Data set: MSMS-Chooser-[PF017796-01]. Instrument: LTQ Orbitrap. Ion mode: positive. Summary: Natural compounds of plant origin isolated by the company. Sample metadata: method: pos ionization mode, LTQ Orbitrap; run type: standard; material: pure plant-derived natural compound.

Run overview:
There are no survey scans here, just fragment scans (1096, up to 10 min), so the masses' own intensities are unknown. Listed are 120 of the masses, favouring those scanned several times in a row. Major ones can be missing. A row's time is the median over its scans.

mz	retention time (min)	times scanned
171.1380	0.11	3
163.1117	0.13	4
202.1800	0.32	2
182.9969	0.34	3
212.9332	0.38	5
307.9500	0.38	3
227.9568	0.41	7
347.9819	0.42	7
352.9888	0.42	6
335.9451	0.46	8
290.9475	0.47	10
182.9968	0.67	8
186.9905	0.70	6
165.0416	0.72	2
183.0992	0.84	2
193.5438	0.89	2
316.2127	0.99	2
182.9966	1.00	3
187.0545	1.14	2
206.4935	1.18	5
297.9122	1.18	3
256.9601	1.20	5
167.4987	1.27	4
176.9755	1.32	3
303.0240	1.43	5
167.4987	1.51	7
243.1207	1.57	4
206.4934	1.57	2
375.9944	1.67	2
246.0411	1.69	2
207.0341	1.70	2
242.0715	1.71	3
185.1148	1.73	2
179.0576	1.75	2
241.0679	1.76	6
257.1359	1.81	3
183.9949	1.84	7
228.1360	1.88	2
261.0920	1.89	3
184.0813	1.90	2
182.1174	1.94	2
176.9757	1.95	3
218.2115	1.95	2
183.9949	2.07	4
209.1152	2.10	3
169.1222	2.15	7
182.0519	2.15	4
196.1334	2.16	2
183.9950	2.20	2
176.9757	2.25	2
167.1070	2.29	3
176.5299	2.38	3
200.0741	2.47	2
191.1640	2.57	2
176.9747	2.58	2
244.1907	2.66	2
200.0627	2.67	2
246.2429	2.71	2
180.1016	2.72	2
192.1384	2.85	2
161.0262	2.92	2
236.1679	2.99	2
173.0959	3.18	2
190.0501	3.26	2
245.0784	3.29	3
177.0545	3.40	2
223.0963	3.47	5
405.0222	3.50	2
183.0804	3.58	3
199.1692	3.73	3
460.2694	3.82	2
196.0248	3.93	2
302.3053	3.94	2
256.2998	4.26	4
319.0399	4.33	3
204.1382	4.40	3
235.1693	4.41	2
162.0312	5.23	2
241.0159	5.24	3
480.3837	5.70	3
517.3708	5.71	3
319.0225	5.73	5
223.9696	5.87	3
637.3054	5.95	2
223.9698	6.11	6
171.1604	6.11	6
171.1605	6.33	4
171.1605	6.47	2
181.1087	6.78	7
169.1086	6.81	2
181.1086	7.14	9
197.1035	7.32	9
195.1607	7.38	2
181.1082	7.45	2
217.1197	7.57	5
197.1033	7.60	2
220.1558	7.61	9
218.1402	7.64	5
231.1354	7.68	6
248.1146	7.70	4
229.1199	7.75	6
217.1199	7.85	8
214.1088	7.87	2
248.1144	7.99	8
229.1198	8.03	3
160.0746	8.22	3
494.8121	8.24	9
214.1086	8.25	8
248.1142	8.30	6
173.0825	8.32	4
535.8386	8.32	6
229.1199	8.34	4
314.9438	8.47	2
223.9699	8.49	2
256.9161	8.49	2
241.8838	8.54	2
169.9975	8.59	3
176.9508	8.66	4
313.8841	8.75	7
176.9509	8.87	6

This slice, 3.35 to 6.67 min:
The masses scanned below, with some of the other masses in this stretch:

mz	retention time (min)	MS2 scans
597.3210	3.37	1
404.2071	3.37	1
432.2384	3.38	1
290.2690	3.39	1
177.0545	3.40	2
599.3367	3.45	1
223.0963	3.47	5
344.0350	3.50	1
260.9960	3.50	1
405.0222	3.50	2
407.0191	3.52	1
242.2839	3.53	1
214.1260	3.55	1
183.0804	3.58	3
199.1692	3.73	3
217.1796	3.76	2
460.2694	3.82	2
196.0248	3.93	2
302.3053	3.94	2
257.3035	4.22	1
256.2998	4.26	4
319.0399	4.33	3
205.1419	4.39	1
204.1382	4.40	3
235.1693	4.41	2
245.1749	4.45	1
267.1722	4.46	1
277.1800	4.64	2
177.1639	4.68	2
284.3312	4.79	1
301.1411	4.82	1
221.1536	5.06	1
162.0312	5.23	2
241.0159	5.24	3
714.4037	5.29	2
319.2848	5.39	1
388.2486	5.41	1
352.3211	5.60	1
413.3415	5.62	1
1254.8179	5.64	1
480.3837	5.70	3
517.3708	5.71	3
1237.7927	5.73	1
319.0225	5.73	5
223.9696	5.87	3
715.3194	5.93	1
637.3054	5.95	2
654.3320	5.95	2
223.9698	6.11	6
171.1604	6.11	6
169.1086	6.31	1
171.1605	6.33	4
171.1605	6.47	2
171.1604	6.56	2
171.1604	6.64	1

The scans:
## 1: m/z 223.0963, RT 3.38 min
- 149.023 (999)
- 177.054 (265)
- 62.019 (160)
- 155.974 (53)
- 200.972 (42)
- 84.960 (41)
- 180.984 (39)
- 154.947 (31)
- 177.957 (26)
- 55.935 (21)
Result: Likely Diethyl phthalate, CCOC(=O)c1ccccc1C(=O)OCC (C12H14O4, [M+H]+). Estimated probability 0.90. Likely class: Benzene and substituted derivatives.
Chance of each structure for C12H14O4 [M+H]+:
Diethyl phthalate, CCOC(=O)c1ccccc1C(=O)OCC: 0.90
3,3-diethoxy-2-benzofuran-1-one, CCOC1(OCC)OC(=O)c2ccccc21: 0.05
none of these: 0.05
Peak formulas, by exact mass:
177.054 C10H9O3+ loss of C2H6O
149.023 C8H5O3+ loss of C4H10O

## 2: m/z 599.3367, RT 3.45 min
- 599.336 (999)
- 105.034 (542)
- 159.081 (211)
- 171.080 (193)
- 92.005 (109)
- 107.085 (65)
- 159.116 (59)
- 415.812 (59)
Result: By mass alone: 159.116 C12H15+, 107.085 C8H11+.

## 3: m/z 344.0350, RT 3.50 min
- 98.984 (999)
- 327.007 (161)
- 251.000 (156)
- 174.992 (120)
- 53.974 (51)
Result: Ion C9H22Cl3NO4P+, likely [M+NH4]+ of C9H18Cl3O4P; structure open. Estimated probability 0.97. Likely class: Organic phosphoric acids and derivatives.
Peak formulas, by exact mass:
327.007 C9H19Cl3O4P+ loss of NH3

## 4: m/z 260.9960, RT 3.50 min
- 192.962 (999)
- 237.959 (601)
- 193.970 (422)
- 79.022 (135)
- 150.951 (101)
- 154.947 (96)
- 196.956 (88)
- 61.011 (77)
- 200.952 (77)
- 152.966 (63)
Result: Reads as inorganic or metal-containing ion. Estimated probability 0.80.

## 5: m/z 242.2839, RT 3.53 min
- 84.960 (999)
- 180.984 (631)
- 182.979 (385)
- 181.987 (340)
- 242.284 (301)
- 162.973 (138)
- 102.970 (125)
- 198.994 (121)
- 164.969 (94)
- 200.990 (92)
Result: The ion is C16H36N+. Some main peaks are unassigned, so the spectrum may be mixed.

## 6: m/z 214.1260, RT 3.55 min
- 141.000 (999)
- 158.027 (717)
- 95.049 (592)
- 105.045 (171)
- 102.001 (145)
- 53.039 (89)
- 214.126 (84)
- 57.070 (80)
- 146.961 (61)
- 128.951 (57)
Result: Tentative composition C11H20NOS+. This spectrum alone may not be enough to confirm it. Some main peaks are unassigned, so the spectrum may be mixed.

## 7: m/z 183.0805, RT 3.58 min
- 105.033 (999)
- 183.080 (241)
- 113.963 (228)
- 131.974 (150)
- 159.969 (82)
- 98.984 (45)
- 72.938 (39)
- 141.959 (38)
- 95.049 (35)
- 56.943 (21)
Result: Likely Benzophenone, O=C(c1ccccc1)c1ccccc1 (C13H10O, [M+H]+). Estimated probability 0.83.
Chance of each structure for C13H10O [M+H]+:
Benzophenone, O=C(c1ccccc1)c1ccccc1: 0.83
none of these: 0.17
Peak formulas, by exact mass:
183.080 C13H11O+ precursor
105.033 C7H5O+ benzoyl

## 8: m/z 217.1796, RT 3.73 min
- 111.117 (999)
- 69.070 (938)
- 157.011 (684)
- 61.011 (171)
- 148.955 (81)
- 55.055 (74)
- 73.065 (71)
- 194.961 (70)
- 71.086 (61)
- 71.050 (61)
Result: Ion C12H25O3+, likely [M+H]+ of C12H24O3; structure open. Estimated probability 0.90.
Chance of each structure for C12H24O3 [M+H]+:
CC(C)C(=O)OCC(C)(C)C(O)C(C)C: 0.15
3-hydroxy-2,4,4-trimethylpentyl 2-methylpropanoate, CC(C)C(=O)OCC(C)C(O)C(C)(C)C: 0.04
none of these: 0.81
Peak formulas, by exact mass:
111.117 C8H15+
73.065 C4H9O+
71.086 C5H11+
71.050 C4H7O+
69.070 C5H9+
55.055 C4H7+

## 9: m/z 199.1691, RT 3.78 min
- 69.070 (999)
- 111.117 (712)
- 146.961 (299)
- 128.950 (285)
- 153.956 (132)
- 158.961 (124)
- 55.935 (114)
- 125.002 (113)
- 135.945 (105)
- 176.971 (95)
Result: Ion C12H23O2+, likely [M+H]+ of C12H22O2; structure open. Estimated probability 0.72.
Peak formulas, by exact mass:
111.117 C8H15+ loss of C4H8O2
69.070 C5H9+

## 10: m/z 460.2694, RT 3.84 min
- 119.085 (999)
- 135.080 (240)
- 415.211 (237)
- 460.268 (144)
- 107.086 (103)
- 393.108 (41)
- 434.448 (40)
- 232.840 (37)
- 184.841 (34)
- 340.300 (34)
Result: Ranked ion formulas (unconfirmed): C26H38NO6+ 0.73. Assuming C26H38NO6+: fragment formulas: 415.211 C24H31O6+, 135.080 C9H11O+, 119.085 C9H11+, 107.086 C8H11+. Precursor loses C2H7N to 415.211.

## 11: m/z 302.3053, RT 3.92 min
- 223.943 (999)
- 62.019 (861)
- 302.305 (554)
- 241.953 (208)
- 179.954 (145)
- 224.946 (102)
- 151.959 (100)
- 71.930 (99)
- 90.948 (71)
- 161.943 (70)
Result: The ion is C18H40NO2+. Some main peaks are unassigned, so the spectrum may be mixed.

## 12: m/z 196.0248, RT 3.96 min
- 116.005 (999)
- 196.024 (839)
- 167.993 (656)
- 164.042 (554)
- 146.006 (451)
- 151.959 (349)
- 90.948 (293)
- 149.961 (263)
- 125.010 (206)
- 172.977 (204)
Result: Reads as inorganic or metal-containing ion. Estimated probability 0.80.

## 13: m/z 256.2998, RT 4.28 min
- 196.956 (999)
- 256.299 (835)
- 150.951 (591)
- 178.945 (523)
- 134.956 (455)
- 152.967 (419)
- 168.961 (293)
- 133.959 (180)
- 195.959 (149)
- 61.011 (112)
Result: Tentative composition C17H38N+. Some main peaks are unassigned, so the spectrum may be mixed.

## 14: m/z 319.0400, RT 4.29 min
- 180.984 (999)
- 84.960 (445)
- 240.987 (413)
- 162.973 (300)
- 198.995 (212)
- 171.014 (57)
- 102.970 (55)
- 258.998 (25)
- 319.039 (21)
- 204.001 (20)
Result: Reads as inorganic or metal-containing ion. Estimated probability 0.80.

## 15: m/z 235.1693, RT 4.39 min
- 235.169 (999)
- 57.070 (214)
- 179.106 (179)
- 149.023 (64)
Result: [M+H]+ of C15H22O2; a weak lead is 3,5-Ditert-butyl-4-hydroxybenzaldehyde, CC(C)(C)c1cc(C=O)cc(C(C)(C)C)c1O or something close to it. Estimated probability 0.52.
Chance of each structure for C15H22O2 [M+H]+:
3,5-Ditert-butyl-4-hydroxybenzaldehyde, CC(C)(C)c1cc(C=O)cc(C(C)(C)C)c1O: 0.48
3,5-Di-tert-butylsalicylaldehyde, CC(C)(C)c1cc(C=O)c(O)c(C(C)(C)C)c1: 0.16
2,4-ditert-butyl-3-hydroxybenzaldehyde, CC(C)(C)c1ccc(C=O)c(C(C)(C)C)c1O: 0.04
none of these: 0.32
Peak formulas, by exact mass:
235.169 C15H23O2+ precursor
179.106 C11H15O2+ loss of C4H8
57.070 C4H9+

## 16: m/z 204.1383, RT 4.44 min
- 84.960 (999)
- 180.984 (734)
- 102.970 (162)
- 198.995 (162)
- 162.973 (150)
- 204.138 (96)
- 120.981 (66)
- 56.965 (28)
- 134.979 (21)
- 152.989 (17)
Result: Reads as inorganic or metal-containing ion. Estimated probability 0.80.

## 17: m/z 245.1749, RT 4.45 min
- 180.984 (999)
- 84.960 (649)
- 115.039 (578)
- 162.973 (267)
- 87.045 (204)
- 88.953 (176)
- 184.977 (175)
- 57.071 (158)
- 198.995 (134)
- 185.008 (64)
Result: By mass alone: 115.039 C5H7O3+, 87.045 C4H7O2+, 57.071 C4H9+.

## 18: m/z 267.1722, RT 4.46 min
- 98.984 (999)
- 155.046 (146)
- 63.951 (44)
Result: [M+H]+ of C12H27O4P; a weak lead is Tributyl phosphate, CCCCOP(=O)(OCCCC)OCCCC or something close to it. Estimated probability 0.52.
Chance of each structure for C12H27O4P [M+H]+:
Tributyl phosphate, CCCCOP(=O)(OCCCC)OCCCC: 0.48
Triisobutyl phosphate, CC(C)COP(=O)(OCC(C)C)OCC(C)C: 0.16
none of these: 0.36
Peak formulas, by exact mass:
155.046 C4H12O4P+
98.984 H4O4P+

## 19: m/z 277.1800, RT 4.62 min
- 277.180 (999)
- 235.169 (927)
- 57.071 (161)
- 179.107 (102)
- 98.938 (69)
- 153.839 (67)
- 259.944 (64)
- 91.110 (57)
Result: [M+H]+ of C17H24O3; a weak lead is (2,6-ditert-butyl-4-formylphenyl) acetate, CC(=O)Oc1c(C(C)(C)C)cc(C=O)cc1C(C)(C)C or something close to it. Estimated probability 0.50.
Chance of each structure for C17H24O3 [M+H]+:
(2,6-ditert-butyl-4-formylphenyl) acetate, CC(=O)Oc1c(C(C)(C)C)cc(C=O)cc1C(C)(C)C: 0.38
(2,4-ditert-butyl-6-formylphenyl) acetate, CC(=O)Oc1c(C=O)cc(C(C)(C)C)cc1C(C)(C)C: 0.05
(3,6-ditert-butyl-2-formylphenyl) acetate, CC(=O)Oc1c(C(C)(C)C)ccc(C(C)(C)C)c1C=O: 0.03
CC(=O)OC=C1C=C(C(C)(C)C)C(=O)C(C(C)(C)C)=C1: 0.03
none of these: 0.51
Peak formulas, by exact mass:
277.180 C17H25O3+ precursor
235.169 C15H23O2+ loss of C2H2O
179.107 C11H15O2+ loss of C6H10O
57.071 C4H9+

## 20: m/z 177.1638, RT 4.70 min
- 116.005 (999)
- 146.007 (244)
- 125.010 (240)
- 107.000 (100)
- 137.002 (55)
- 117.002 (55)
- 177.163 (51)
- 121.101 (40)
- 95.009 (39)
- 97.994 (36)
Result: Tentative composition C13H21+. This spectrum alone may not be enough to confirm it. Some main peaks are unassigned, so the spectrum may be mixed.

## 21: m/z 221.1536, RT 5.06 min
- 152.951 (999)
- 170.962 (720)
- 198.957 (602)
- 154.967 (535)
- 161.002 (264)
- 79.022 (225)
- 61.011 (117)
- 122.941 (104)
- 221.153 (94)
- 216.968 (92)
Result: Tentative composition C14H21O2+. This spectrum alone may not be enough to confirm it. Some main peaks are unassigned, so the spectrum may be mixed.

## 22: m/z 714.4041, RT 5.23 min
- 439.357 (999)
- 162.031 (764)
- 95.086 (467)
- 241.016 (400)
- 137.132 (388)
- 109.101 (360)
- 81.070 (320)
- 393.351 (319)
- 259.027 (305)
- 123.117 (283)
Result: Ranked ion formulas (unconfirmed): C36H60NO13+ 0.18. By mass alone: 137.132 C10H17+, 123.117 C9H15+, 109.101 C8H13+, 95.086 C7H11+, 81.070 C6H9+.

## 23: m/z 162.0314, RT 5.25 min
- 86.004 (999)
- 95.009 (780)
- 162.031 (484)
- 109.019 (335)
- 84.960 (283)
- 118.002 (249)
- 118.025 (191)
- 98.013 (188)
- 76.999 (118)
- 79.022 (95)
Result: Reads as calcium adduct ion (CaC4H9N3Na+). Estimated probability 0.59.

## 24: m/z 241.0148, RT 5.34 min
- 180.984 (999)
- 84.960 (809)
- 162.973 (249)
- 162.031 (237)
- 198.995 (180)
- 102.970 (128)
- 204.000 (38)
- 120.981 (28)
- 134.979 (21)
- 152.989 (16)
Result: Reads as inorganic or metal-containing ion. Estimated probability 0.80.

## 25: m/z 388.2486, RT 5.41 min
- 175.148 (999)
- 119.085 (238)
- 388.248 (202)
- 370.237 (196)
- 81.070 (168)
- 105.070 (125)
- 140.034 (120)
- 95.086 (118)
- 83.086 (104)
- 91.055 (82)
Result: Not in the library, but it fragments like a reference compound (CC=CC1C=CC2CC(C)CCC2C1(C)C(=O)c1c(O)c(CO)n(C)c1O) offset by +14.0157 = +CH2. (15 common, 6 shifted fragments) Ion C23H34NO4+, neutral C23H33NO4. Treat the relationship as a lead only.
Peak formulas, by exact mass:
388.248 C23H34NO4+ precursor
370.237 C23H32NO3+ loss of H2O
175.148 C13H19+
140.034 C6H6NO3+
119.085 C9H11+
105.070 C8H9+
95.086 C7H11+
91.055 C7H7+
83.086 C6H11+
81.070 C6H9+

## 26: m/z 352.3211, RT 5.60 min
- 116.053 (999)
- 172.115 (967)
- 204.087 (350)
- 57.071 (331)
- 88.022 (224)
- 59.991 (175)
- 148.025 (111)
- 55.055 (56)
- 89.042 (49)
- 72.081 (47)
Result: By mass alone: 57.071 C4H9+, 55.055 C4H7+.

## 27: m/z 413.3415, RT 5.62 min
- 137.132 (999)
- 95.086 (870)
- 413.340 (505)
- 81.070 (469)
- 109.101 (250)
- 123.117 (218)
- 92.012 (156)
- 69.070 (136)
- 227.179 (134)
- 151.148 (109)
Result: The ion is C28H45O2+. Estimated probability 1.00.
Peak formulas, by exact mass:
413.340 C28H45O2+ precursor
227.179 C17H23+
151.148 C11H19+
137.132 C10H17+
123.117 C9H15+
109.101 C8H13+
95.086 C7H11+
81.070 C6H9+
69.070 C5H9+

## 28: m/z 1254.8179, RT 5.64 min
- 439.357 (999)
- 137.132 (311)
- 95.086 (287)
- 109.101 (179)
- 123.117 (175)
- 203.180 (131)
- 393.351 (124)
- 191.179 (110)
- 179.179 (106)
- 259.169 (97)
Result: By mass alone: 137.132 C10H17+, 123.117 C9H15+, 109.101 C8H13+, 95.086 C7H11+.

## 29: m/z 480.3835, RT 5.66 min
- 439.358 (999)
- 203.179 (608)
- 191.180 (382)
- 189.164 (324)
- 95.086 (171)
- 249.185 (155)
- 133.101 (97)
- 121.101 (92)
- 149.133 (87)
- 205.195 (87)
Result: Tentative composition C32H50NO2+. Estimated probability 0.62.
Peak formulas, by exact mass:
439.358 C30H47O2+ loss of C2H3N
249.185 C16H25O2+
205.195 C15H25+
203.179 C15H23+
191.180 C14H23+
189.164 C14H21+
149.133 C11H17+
133.101 C10H13+
121.101 C9H13+
95.086 C7H11+

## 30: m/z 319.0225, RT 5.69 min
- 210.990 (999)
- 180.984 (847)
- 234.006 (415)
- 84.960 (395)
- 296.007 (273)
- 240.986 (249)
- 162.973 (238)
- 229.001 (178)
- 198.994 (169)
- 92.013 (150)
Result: Reads as calcium adduct ion (CaC12H11N2O6+). Estimated probability 0.51.

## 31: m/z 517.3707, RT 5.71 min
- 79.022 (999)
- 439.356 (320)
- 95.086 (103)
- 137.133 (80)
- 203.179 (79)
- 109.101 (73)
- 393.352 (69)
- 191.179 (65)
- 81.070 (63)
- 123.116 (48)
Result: Ranked ion formulas (unconfirmed): C32H53O3S+ 0.83. If right, neutral C32H52O3S, [M+H]+. Assuming C32H53O3S+: assigned ions: 439.356 C30H47O2+, 393.352 C29H45+, 203.179 C15H23+, 191.179 C14H23+, 137.133 C10H17+, 123.116 C9H15+, 109.101 C8H13+, 95.086 C7H11+, 81.070 C6H9+, 79.022 C2H7OS+.

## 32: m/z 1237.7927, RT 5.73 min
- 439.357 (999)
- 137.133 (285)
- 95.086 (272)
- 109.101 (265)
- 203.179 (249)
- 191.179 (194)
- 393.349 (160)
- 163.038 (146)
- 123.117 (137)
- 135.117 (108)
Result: Ion C78H109O12+, likely [M+H]+ of C78H108O12; structure open. Estimated probability 0.76. Likely class: Carboxylic acids and derivatives.
Peak formulas, by exact mass:
439.357 C30H47O2+
203.179 C15H23+
191.179 C14H23+
163.038 C9H7O3+
137.133 C10H17+
135.117 C10H15+
123.117 C9H15+
109.101 C8H13+
95.086 C7H11+

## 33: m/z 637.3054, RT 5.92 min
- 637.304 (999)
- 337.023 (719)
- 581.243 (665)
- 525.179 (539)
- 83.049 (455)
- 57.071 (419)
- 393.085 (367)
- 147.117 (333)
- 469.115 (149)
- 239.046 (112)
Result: Tentative composition C33H51O8P2+. Estimated probability 0.77.
Peak formulas, by exact mass:
637.304 C33H51O8P2+ precursor
581.243 C29H43O8P2+ loss of C4H8
525.179 C25H35O8P2+
469.115 C21H27O8P2+
393.085 C15H23O8P2+
337.023 C11H15O8P2+
239.046 C11H12O4P+
147.117 C11H15+
83.049 C5H7O+
57.071 C4H9+

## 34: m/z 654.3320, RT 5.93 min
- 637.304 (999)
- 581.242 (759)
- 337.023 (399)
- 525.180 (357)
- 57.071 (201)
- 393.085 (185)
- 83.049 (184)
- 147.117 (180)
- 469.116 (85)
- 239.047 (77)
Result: [M+NH4]+ of C33H50O8P2; best candidate, uncertain: CC(C)(C)c1ccc(OP2(=O)OCC3(CO2)COP(=O)(Oc2ccc(C(C)(C)C)cc2C(C)(C)C)OC3)c(C(C)(C)C)c1. Estimated probability 0.66. Likely class: Organic phosphoric acids and derivatives.
Chance of each structure for C33H50O8P2 [M+NH4]+:
CC(C)(C)c1ccc(OP2(=O)OCC3(CO2)COP(=O)(Oc2ccc(C(C)(C)C)cc2C(C)(C)C)OC3)c(C(C)(C)C)c1: 0.66
none of these: 0.34
Peak formulas, by exact mass:
637.304 C33H51O8P2+ loss of NH3
581.242 C29H43O8P2+ loss of C4H11N
525.180 C25H35O8P2+
469.116 C21H27O8P2+
393.085 C15H23O8P2+
337.023 C11H15O8P2+
239.047 C11H12O4P+
147.117 C11H15+
83.049 C5H7O+
57.071 C4H9+

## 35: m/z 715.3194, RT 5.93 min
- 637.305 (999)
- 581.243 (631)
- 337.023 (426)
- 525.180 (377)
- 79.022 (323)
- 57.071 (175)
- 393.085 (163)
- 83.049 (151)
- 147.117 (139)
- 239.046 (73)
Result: By mass alone: 147.117 C11H15+, 83.049 C5H7O+, 57.071 C4H9+.

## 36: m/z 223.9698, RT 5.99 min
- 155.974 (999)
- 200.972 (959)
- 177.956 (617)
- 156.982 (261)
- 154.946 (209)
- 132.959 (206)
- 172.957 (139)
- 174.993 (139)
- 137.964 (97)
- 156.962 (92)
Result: Reads as inorganic or metal-containing ion. Estimated probability 0.80.

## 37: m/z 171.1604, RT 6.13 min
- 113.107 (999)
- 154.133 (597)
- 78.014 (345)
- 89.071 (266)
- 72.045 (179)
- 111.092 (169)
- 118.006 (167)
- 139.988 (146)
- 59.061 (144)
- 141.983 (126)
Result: Ion C8H19N4+, likely [M+H]+ of C8H18N4; structure open. Estimated probability 0.82.
Peak formulas, by exact mass:
154.133 C8H16N3+ loss of NH3
113.107 C6H13N2+ loss of C2H6N2
111.092 C6H11N2+ loss of C2H8N2
59.061 C2H7N2+

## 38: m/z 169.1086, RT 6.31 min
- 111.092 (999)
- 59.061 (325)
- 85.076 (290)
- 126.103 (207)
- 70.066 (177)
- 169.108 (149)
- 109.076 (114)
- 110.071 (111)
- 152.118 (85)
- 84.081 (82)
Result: The ion is C7H13N4O+. Estimated probability 0.98.
Peak formulas, by exact mass:
169.108 C7H13N4O+ precursor
126.103 C6H12N3+ loss of HNCO
111.092 C6H11N2+ loss of CH2N2O
110.071 C5H8N3+ loss of C2H5NO
109.076 C6H9N2+ loss of CH4N2O
85.076 C4H9N2+ loss of C3H4N2O
84.081 C5H10N+ loss of C2H3N3O
70.066 C4H8N+ loss of C3H5N3O
59.061 C2H7N2+

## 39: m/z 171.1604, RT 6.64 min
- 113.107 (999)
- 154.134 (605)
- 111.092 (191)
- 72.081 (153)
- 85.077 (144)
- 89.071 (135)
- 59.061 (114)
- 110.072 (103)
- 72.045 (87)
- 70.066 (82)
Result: Ion C8H19N4+, likely [M+H]+ of C8H18N4; structure open. Estimated probability 0.85.
Peak formulas, by exact mass:
154.134 C8H16N3+ loss of NH3
113.107 C6H13N2+ loss of C2H6N2
111.092 C6H11N2+ loss of C2H8N2
85.077 C4H9N2+ loss of C4H10N2
72.081 C4H10N+ loss of C4H9N3
70.066 C4H8N+
59.061 C2H7N2+

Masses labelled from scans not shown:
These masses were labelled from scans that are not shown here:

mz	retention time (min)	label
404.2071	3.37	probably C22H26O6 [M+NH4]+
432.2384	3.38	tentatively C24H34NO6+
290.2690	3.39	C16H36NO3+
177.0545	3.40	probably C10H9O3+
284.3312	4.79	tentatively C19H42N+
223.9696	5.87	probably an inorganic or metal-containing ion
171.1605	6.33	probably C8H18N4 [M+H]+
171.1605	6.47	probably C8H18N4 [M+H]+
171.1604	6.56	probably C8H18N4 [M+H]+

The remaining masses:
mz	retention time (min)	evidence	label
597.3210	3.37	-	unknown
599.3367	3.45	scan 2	unknown
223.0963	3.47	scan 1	likely Diethyl phthalate, C12H14O4 [M+H]+, usually a lab contaminant
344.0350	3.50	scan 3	probably C9H18Cl3O4P [M+NH4]+
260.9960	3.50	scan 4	probably an inorganic or metal-containing ion
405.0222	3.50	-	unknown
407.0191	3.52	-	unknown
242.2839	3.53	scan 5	probably C16H36N+ (the spectrum may be mixed)
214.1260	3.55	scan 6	tentatively C11H20NOS+ (the spectrum may be mixed)
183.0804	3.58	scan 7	likely Benzophenone, C13H10O [M+H]+, usually a lab contaminant
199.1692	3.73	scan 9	probably C12H22O2 [M+H]+
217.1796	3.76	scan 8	probably C12H24O3 [M+H]+
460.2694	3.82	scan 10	unknown
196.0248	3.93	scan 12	probably an inorganic or metal-containing ion
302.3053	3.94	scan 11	probably C18H40NO2+ (the spectrum may be mixed)
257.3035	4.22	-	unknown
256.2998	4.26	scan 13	tentatively C17H38N+ (the spectrum may be mixed)
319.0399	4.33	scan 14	probably an inorganic or metal-containing ion
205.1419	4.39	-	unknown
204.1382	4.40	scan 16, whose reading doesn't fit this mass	unknown
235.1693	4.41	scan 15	tentatively 3,5-Ditert-butyl-4-hydroxybenzaldehyde or an isomer, C15H22O2 [M+H]+, usually a lab contaminant
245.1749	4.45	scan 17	unknown
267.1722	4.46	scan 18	tentatively Tributyl phosphate or an isomer, C12H27O4P [M+H]+, usually a lab contaminant
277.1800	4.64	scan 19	tentatively (2,6-ditert-butyl-4-formylphenyl) acetate or an isomer, C17H24O3 [M+H]+, usually a lab contaminant
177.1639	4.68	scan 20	tentatively C13H21+ (the spectrum may be mixed)
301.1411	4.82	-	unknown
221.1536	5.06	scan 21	tentatively C14H21O2+ (the spectrum may be mixed)
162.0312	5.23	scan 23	probably a calcium adduct ion
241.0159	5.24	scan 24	probably an inorganic or metal-containing ion
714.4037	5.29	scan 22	unknown
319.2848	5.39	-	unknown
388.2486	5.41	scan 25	C23H34NO4+
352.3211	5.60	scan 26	unknown
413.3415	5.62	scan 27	C28H45O2+
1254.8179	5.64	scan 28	unknown
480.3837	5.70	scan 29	tentatively C32H50NO2+
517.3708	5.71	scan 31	unknown
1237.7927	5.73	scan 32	probably C78H108O12 [M+H]+
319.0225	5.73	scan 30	probably a calcium adduct ion
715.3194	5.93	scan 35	unknown
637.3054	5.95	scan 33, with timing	probably [M+H]+ of the molecule that gives 654.3320 (C33H50O8P2), usually a lab contaminant
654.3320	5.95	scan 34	tentatively CC(C)(C)c1ccc(OP2(=O)OCC3(CO2)COP(=O)(Oc2ccc(C(C)(C)C)cc2C(C)(C)C)OC3)c(C(C)(C)C)c1, C33H50O8P2 [M+NH4]+, usually a lab contaminant
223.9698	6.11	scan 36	probably an inorganic or metal-containing ion
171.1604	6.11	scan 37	probably C8H18N4 [M+H]+
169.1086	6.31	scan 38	C7H13N4O+
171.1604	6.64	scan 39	probably C8H18N4 [M+H]+

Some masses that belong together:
- At 5.95 min, 2 masses probably come from one molecule, tentatively CC(C)(C)c1ccc(OP2(=O)OCC3(CO2)COP(=O)(Oc2ccc(C(C)(C)C)cc2C(C)(C)C)OC3)c(C(C)(C)C)c1 (C33H50O8P2), usually a lab contaminant: 654.3320 [M+NH4]+ and 637.3054 [M+H]+.